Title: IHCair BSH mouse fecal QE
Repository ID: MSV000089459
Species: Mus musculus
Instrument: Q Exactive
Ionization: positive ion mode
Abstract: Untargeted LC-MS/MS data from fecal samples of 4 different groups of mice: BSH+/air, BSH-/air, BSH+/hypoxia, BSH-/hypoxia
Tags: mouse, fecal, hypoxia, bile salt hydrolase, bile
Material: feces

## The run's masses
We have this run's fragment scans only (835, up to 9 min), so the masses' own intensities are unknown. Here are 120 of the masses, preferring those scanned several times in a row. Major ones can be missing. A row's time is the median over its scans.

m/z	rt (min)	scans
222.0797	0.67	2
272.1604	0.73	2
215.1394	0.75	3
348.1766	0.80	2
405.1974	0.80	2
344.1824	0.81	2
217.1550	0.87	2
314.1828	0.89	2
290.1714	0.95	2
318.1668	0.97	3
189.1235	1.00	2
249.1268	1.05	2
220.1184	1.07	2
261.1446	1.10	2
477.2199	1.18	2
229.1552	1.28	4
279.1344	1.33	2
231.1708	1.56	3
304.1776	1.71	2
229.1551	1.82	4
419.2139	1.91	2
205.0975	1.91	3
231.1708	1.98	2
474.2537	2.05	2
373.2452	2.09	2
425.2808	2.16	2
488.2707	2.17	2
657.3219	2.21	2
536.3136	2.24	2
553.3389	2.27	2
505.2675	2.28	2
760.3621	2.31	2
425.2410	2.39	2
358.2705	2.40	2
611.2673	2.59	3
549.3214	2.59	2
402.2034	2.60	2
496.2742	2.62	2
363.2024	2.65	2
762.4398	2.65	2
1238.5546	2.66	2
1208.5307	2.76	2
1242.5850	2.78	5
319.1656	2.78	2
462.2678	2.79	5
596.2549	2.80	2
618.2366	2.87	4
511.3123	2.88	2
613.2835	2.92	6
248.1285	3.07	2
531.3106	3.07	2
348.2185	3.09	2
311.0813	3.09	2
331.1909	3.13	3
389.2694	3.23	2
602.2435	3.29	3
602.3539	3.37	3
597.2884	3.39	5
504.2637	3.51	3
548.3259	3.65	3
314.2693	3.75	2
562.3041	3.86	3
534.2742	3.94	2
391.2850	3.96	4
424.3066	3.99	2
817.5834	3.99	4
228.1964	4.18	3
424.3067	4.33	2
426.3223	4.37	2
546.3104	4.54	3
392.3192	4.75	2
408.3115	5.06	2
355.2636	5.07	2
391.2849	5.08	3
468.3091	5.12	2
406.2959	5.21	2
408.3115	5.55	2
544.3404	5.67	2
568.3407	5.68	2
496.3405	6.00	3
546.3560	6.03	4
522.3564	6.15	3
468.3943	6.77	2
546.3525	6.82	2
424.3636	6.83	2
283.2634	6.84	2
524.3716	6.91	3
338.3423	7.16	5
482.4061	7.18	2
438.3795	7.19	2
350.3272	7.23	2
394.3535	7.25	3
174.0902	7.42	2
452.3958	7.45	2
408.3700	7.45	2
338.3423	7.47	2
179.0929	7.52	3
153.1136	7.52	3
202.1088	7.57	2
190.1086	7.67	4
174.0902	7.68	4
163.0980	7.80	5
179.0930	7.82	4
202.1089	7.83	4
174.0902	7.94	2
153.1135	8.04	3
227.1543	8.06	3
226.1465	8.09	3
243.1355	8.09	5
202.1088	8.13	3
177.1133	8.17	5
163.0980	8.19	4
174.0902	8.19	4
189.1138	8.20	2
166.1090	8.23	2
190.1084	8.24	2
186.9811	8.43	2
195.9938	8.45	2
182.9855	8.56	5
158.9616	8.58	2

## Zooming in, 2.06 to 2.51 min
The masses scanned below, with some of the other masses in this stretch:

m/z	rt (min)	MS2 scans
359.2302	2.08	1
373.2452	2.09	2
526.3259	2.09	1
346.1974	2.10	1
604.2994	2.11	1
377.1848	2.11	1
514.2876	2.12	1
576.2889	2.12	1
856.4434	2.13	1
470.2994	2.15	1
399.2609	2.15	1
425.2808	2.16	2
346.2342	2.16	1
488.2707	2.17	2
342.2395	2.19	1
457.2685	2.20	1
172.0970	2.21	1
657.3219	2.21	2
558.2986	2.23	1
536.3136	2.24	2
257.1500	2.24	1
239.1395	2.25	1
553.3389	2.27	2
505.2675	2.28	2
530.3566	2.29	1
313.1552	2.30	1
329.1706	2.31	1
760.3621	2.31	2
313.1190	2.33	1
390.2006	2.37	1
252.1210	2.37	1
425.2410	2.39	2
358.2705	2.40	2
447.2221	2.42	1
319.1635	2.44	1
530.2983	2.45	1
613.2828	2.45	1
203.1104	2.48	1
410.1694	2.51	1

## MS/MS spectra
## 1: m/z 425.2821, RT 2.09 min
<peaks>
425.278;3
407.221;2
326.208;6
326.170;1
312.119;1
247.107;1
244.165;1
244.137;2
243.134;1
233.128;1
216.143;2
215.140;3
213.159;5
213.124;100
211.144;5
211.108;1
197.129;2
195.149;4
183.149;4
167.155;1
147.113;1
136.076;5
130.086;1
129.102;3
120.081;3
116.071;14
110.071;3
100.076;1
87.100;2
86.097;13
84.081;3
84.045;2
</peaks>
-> Small ions: 136.076 C8H10NO+, 116.071 C5H10NO2+, 86.097 C5H12N+. No confident formula. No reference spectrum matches.

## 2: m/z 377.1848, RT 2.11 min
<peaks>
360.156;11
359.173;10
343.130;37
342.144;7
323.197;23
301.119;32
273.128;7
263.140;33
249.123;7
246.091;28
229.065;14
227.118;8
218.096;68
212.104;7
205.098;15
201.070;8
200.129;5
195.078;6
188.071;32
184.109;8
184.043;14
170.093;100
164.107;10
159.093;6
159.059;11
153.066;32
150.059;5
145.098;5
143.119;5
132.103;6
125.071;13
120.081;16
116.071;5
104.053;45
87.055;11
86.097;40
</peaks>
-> Losses from the precursor: H2O to 359.173. Small ions: 170.093 C7H12N3O2+, 164.107 C10H14NO+, 153.066 C7H9N2O2+, 143.119 C7H15N2O+, 132.103 C6H14NO2+, 125.071 C6H9N2O+, 120.081 C8H10N+, 116.071 C5H10NO2+, 87.055 C3H7N2O+, 86.097 C5H12N+. Candidate ion formulas, none certain: C15H29N4O5S+ 0.24. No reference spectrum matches.

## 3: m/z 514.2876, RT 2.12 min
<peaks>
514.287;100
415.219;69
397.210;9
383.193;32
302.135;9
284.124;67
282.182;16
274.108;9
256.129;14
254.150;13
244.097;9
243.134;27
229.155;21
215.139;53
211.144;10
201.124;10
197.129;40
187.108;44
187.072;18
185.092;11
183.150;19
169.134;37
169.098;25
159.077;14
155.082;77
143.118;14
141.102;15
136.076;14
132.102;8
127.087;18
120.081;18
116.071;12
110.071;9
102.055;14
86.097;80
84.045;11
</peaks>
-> Ion C23H40N5O8+, likely [M+H]+ of C23H39N5O8; structure open.
Annotated peaks:
m/z 84.045 C4H6NO+
m/z 86.097 C5H12N+
m/z 102.055 C4H8NO2+
m/z 110.071 C5H8N3+
m/z 116.071 C5H10NO2+
m/z 120.081 C8H10N+
m/z 127.087 C6H11N2O+
m/z 132.102 C6H14NO2+
m/z 136.076 C8H10NO+
m/z 141.102 C7H13N2O+
m/z 143.118 C7H15N2O+
m/z 155.082 C7H11N2O2+
m/z 159.077 C6H11N2O3+
m/z 169.098 C8H13N2O2+
m/z 169.134 C9H17N2O+
m/z 183.150 C10H19N2O+
m/z 185.092 C8H13N2O3+
m/z 187.072 C7H11N2O4+
m/z 187.108 C8H15N2O3+
m/z 197.129 C10H17N2O2+
m/z 201.124 C9H17N2O3+
m/z 211.144 C11H19N2O2+
m/z 215.139 C10H19N2O3+
m/z 229.155 C11H21N2O3+
m/z 243.134 C11H19N2O4+
m/z 244.097 C14H14NO3+
m/z 254.150 C12H20N3O3+
m/z 256.129 C11H18N3O4+
m/z 282.182 C14H24N3O3+
m/z 284.124 C12H18N3O5+
m/z 302.135 C12H20N3O6+
m/z 383.193 C17H27N4O6+ (loss of C6H13NO2)
m/z 415.219 C18H31N4O7+ (loss of C5H9NO)
m/z 514.287 C23H40N5O8+ (precursor)

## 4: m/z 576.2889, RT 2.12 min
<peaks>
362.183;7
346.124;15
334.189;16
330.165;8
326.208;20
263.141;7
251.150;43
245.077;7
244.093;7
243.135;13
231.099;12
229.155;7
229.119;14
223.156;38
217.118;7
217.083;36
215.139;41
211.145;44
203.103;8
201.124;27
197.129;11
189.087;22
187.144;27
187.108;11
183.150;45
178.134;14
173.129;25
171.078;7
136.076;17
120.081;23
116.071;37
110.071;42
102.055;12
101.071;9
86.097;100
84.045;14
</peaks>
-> Ion C24H42N5O11+, likely [M+H]+ of C24H41N5O11; structure open. This scan alone may not settle the call.
Annotated peaks:
m/z 84.045 C4H6NO+
m/z 86.097 C5H12N+
m/z 101.071 C4H9N2O+
m/z 102.055 C4H8NO2+
m/z 110.071 C5H8N3+
m/z 116.071 C5H10NO2+
m/z 120.081 C8H10N+
m/z 136.076 C8H10NO+
m/z 171.078 C7H11N2O3+
m/z 173.129 C8H17N2O2+
m/z 178.134 C10H16N3+
m/z 183.150 C10H19N2O+
m/z 187.108 C8H15N2O3+
m/z 187.144 C9H19N2O2+
m/z 189.087 C7H13N2O4+
m/z 197.129 C10H17N2O2+
m/z 201.124 C9H17N2O3+
m/z 203.103 C8H15N2O4+
m/z 211.145 C11H19N2O2+
m/z 215.139 C10H19N2O3+
m/z 217.083 C8H13N2O5+
m/z 217.118 C9H17N2O4+
m/z 223.156 C11H19N4O+
m/z 229.119 C10H17N2O4+
m/z 229.155 C11H21N2O3+
m/z 231.099 C9H15N2O5+
m/z 243.135 C11H19N2O4+
m/z 244.093 C9H14N3O5+
m/z 245.077 C9H13N2O6+
m/z 326.208 C16H28N3O4+
m/z 330.165 C14H24N3O6+
m/z 346.124 C13H20N3O8+

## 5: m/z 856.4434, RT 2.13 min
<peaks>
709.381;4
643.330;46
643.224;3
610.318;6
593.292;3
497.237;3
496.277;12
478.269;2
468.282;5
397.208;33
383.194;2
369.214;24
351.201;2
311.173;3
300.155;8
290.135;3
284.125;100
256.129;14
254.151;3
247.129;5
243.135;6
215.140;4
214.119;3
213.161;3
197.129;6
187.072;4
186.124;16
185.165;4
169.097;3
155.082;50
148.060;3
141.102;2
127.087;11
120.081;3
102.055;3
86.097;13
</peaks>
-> Ion C37H62N9O14+, likely [M+H]+ of C37H61N9O14; structure open.
Annotated peaks:
m/z 86.097 C5H12N+
m/z 127.087 C6H11N2O+
m/z 155.082 C7H11N2O2+
m/z 186.124 C8H16N3O2+
m/z 197.129 C10H17N2O2+
m/z 215.140 C10H19N2O3+
m/z 247.129 C10H19N2O5+
m/z 256.129 C11H18N3O4+
m/z 284.125 C12H18N3O5+
m/z 300.155 C13H22N3O5+
m/z 643.330 C28H47N6O11+

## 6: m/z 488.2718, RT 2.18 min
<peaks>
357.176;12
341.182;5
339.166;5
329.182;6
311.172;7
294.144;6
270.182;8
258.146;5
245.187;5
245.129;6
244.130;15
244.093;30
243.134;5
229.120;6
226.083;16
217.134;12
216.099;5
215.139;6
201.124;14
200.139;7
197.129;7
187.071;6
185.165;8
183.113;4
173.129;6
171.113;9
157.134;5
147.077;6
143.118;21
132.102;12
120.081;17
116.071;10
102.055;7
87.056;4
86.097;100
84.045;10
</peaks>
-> Best ion formula, uncertain: C21H38N5O8+.
Annotated peaks:
m/z 84.045 C4H6NO+
m/z 86.097 C5H12N+
m/z 87.056 C3H7N2O+
m/z 102.055 C4H8NO2+
m/z 116.071 C5H10NO2+
m/z 120.081 C8H10N+
m/z 132.102 C6H14NO2+
m/z 143.118 C7H15N2O+
m/z 147.077 C5H11N2O3+
m/z 157.134 C8H17N2O+
m/z 171.113 C8H15N2O2+
m/z 173.129 C8H17N2O2+
m/z 183.113 C9H15N2O2+
m/z 185.165 C10H21N2O+
m/z 187.071 C7H11N2O4+
m/z 197.129 C10H17N2O2+
m/z 200.139 C9H18N3O2+
m/z 201.124 C9H17N2O3+
m/z 215.139 C10H19N2O3+
m/z 216.099 C8H14N3O4+
m/z 217.134 C13H17N2O+
m/z 226.083 C9H12N3O4+
m/z 229.120 C10H17N2O4+
m/z 243.134 C11H19N2O4+
m/z 244.093 C9H14N3O5+
m/z 244.130 C10H18N3O4+
m/z 245.129 C14H17N2O2+
m/z 245.187 C12H25N2O3+
m/z 258.146 C11H20N3O4+
m/z 270.182 C13H24N3O3+
m/z 294.144 C14H20N3O4+ (loss of C7H18N2O4)
m/z 311.172 C14H23N4O4+ (loss of C7H15NO4)
m/z 329.182 C14H25N4O5+ (loss of C7H13NO3)
m/z 339.166 C15H23N4O5+ (loss of C6H15NO3)
m/z 341.182 C15H25N4O5+ (loss of C6H13NO3)
m/z 357.176 C15H25N4O6+ (loss of C6H13NO2)

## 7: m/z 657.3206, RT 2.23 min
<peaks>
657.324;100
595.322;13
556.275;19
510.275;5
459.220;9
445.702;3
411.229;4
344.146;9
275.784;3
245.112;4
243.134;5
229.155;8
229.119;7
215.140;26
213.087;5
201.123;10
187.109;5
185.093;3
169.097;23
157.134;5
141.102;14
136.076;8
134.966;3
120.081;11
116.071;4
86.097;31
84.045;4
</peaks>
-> Ion C30H46N6NaO9+, likely [M+Na]+ of C30H46N6O9; structure open. This scan alone may not settle the call.
Possible structures for C30H46N6O9 [M+Na]+ (probability):
CC(C)CC(NC(=O)C1CCCN1C(=O)C1CCC(=O)N1)C(=O)N1CCCC1C(=O)N1CCCC1C(=O)NC(C(=O)O)C(C)O (in silico): 0.09
CCC(C)C(NC(=O)C1CCCN1C(=O)C1CCC(=O)N1)C(=O)N1CCCC1C(=O)N1CCCC1C(=O)NC(C(=O)O)C(C)O (in silico): 0.05
none of these: 0.86
Annotated peaks:
m/z 84.045 C4H6NO+
m/z 86.097 C5H12N+
m/z 116.071 C5H10NO2+
m/z 120.081 C8H10N+
m/z 136.076 C8H10NO+
m/z 141.102 C7H13N2O+
m/z 157.134 C8H17N2O+
m/z 169.097 C8H13N2O2+
m/z 185.093 C8H13N2O3+
m/z 187.109 C8H15N2O3+
m/z 201.123 C9H17N2O3+
m/z 215.140 C10H19N2O3+
m/z 229.155 C11H21N2O3+
m/z 245.112 C9H14N6NaO+
m/z 556.275 C26H39N5NaO7+ (loss of C4H7NO2)
m/z 595.322 C29H44N6NaO6+ (loss of CH2O3)
m/z 657.324 C30H46N6NaO9+ (precursor)

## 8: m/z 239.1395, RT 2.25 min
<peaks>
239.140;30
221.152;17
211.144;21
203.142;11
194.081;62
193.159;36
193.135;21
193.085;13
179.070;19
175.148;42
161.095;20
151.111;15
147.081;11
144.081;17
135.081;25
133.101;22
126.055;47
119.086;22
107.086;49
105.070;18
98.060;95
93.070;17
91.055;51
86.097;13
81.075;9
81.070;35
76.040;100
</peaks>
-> Best ion formula, uncertain: C12H19N2O3+. This ion alone may not settle the call.
Annotated peaks:
m/z 76.040 C2H6NO2+ (loss of C10H13NO)
m/z 81.070 C6H9+ (loss of C6H10N2O3)
m/z 86.097 C5H12N+ (loss of C7H7NO3)
m/z 91.055 C7H7+ (loss of C5H12N2O3)
m/z 93.070 C7H9+ (loss of C5H10N2O3)
m/z 98.060 C5H8NO+ (loss of C7H11NO2)
m/z 105.070 C8H9+ (loss of C4H10N2O3)
m/z 107.086 C8H11+ (loss of C4H8N2O3)
m/z 119.086 C9H11+ (loss of C3H8N2O3)
m/z 126.055 C6H8NO2+ (loss of C6H11NO)
m/z 133.101 C10H13+ (loss of C2H6N2O3)
m/z 135.081 C9H11O+ (loss of C3H8N2O2)
m/z 144.081 C10H10N+
m/z 147.081 C10H11O+ (loss of C2H8N2O2)
m/z 151.111 C10H15O+ (loss of C2H4N2O2)
m/z 161.095 C11H13O+ (loss of CH6N2O2)
m/z 179.070 C10H11O3+ (loss of C2H8N2)
m/z 193.085 C11H13O3+ (loss of CH6N2)
m/z 193.135 C11H17N2O+ (loss of CH2O2)
m/z 194.081 C10H12NO3+ (loss of C2H7N)
m/z 211.144 C11H19N2O2+ (loss of CO)
m/z 239.140 C12H19N2O3+ (precursor)

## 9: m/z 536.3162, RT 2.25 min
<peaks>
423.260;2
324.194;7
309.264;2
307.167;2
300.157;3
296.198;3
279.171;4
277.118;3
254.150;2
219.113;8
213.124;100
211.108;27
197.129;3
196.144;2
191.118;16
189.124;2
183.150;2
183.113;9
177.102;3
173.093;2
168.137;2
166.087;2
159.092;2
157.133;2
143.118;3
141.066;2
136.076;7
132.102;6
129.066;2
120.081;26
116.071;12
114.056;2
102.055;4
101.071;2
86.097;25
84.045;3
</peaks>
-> Candidate ion formulas, none certain: C28H46N3O5S+ 0.53. Under C28H46N3O5S+: assigned product ions: 219.113 C12H15N2O2+, 213.124 C10H17N2O3+, 211.108 C10H15N2O3+, 191.118 C11H15N2O+, 183.113 C9H15N2O2+, 136.076 C8H10NO+, 132.102 C6H14NO2+, 120.081 C8H10N+, 116.071 C5H10NO2+, 102.055 C4H8NO2+, 86.097 C5H12N+. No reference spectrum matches.

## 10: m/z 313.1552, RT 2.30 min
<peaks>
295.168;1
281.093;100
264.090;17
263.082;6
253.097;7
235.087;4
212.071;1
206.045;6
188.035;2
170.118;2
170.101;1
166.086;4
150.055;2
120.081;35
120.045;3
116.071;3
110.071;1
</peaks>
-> Ion C18H21N2O3+, likely [M+H]+ of C18H20N2O3; structure open. Some main peaks are unassigned, so the spectrum may be mixed.

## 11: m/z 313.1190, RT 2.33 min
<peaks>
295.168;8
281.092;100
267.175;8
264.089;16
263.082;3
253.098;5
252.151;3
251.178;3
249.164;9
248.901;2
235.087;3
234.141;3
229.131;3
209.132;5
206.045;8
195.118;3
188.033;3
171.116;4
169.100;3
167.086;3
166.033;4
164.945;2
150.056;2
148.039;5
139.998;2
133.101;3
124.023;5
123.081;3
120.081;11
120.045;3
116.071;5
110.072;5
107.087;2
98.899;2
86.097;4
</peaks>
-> Ion C17H17N2O4+, likely [M+H]+ of C17H16N2O4; structure open.
Annotated peaks:
m/z 116.071 C5H10NO2+ (loss of C12H7NO2)
m/z 120.081 C8H10N+ (loss of C9H7NO4)
m/z 148.039 C8H6NO2+ (loss of C9H11NO2)
m/z 206.045 C10H8NO4+ (loss of C7H9N)
m/z 209.132 C16H17+ (loss of CN2O4)
m/z 253.098 C15H13N2O2+ (loss of C2H4O2)
m/z 264.089 C16H12N2O2+•
m/z 281.092 C16H13N2O3+ (loss of CH4O)

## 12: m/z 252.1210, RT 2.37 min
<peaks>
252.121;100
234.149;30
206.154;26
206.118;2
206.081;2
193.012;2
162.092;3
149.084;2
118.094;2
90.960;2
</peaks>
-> The ion is C11H19NNaO4+. This ion alone may not settle the call.

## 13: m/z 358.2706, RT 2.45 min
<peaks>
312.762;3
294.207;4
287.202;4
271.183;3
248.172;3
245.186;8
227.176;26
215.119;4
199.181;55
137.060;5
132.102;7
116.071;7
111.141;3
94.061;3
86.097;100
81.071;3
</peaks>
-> Ion C18H36N3O4+, likely [M+H]+ of C18H35N3O4; structure open.
Possible structures for C18H35N3O4 [M+H]+ (probability):
Leu-leu-leu, CC(C)CC(N)C(=O)NC(CC(C)C)C(=O)NC(CC(C)C)C(=O)O: 0.15
Ile-Ile-Ile, CCC(C)C(N)C(=O)NC(C(=O)NC(C(=O)O)C(C)CC)C(C)CC: 0.04
none of these: 0.81
Annotated peaks:
m/z 86.097 C5H12N+
m/z 116.071 C5H10NO2+
m/z 132.102 C6H14NO2+
m/z 137.060 C8H9O2+
m/z 199.181 C11H23N2O+ (loss of C7H13NO3)
m/z 227.176 C12H23N2O2+ (loss of C6H13NO2)
m/z 245.186 C12H25N2O3+ (loss of C6H11NO)

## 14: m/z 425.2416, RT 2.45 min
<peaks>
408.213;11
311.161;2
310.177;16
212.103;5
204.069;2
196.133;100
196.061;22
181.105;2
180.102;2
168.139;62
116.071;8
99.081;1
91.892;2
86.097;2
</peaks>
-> Ion C20H33N4O6+, likely [M+H]+ of C20H32N4O6; structure open.
Annotated peaks:
m/z 116.071 C5H10NO2+
m/z 168.139 C10H18NO+
m/z 196.061 C9H10NO4+
m/z 196.133 C11H18NO2+
m/z 212.103 C9H14N3O3+
m/z 310.177 C15H24N3O4+ (loss of C5H9NO2)
m/z 408.213 C20H30N3O6+ (loss of NH3)

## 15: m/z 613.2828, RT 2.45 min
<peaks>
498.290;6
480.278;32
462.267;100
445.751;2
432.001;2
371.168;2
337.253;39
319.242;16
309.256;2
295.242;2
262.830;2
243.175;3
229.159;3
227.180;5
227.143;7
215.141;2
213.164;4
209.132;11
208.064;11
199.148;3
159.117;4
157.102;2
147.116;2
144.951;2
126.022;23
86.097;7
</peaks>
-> The ion is C26H49N2O10S2+.

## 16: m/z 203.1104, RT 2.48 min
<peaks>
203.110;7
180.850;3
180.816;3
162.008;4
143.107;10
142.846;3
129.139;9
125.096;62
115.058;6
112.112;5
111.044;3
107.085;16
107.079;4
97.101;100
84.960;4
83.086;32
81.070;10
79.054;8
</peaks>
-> Best ion formula, uncertain: C10H19O2S+.
Annotated peaks:
m/z 79.054 C6H7+
m/z 81.070 C6H9+ (loss of C4H10O2S)
m/z 83.086 C6H11+ (loss of C4H8O2S)
m/z 97.101 C7H13+ (loss of C3H6O2S)
m/z 107.085 C8H11+
m/z 115.058 C6H11S+ (loss of C4H8O2)
m/z 125.096 C8H13O+ (loss of C2H6OS)
m/z 143.107 C8H15O2+ (loss of C2H4S)
m/z 203.110 C10H19O2S+ (precursor)

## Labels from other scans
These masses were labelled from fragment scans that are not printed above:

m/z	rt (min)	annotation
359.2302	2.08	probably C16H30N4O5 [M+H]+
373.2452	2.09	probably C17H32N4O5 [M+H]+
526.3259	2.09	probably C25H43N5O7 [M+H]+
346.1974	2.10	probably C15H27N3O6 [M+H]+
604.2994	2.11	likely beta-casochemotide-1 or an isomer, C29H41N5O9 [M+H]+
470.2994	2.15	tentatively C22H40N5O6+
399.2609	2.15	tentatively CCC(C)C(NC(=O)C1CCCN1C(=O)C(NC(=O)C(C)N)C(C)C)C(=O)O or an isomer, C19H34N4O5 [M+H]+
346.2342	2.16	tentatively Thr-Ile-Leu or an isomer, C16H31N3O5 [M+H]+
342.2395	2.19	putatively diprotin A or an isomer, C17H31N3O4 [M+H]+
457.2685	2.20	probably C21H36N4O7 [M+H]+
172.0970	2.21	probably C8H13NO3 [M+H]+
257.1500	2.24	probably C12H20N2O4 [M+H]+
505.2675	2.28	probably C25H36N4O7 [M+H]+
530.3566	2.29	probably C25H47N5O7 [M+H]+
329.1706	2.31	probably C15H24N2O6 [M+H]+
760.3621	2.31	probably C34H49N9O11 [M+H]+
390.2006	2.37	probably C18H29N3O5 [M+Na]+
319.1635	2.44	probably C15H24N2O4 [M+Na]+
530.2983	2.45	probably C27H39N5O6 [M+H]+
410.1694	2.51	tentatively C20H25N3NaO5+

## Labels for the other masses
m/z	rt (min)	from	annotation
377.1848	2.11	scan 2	unassigned
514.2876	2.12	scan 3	probably C23H39N5O8 [M+H]+
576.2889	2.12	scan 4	probably C24H41N5O11 [M+H]+
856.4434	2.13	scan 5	probably C37H61N9O14 [M+H]+
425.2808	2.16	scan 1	unassigned
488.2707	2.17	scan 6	tentatively C21H38N5O8+
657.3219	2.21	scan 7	probably C30H46N6O9 [M+Na]+
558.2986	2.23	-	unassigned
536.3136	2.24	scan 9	unassigned
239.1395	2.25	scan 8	tentatively C12H19N2O3+
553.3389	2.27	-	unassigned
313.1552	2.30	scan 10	probably C18H20N2O3 [M+H]+ (the spectrum may be mixed)
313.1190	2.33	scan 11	probably C17H16N2O4 [M+H]+
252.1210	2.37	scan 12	probably C11H19NNaO4+
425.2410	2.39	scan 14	probably C20H32N4O6 [M+H]+
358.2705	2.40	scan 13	probably C18H35N3O4 [M+H]+
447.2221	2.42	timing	probably [M+Na]+ of the molecule that gives 425.2410 (C20H32N4O6)
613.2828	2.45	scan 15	probably C26H49N2O10S2+
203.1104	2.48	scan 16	tentatively C10H19O2S+

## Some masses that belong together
- At 2.39 min, 2 masses probably come from one molecule, C20H32N4O6: 425.2410 [M+H]+ and 447.2221 [M+Na]+.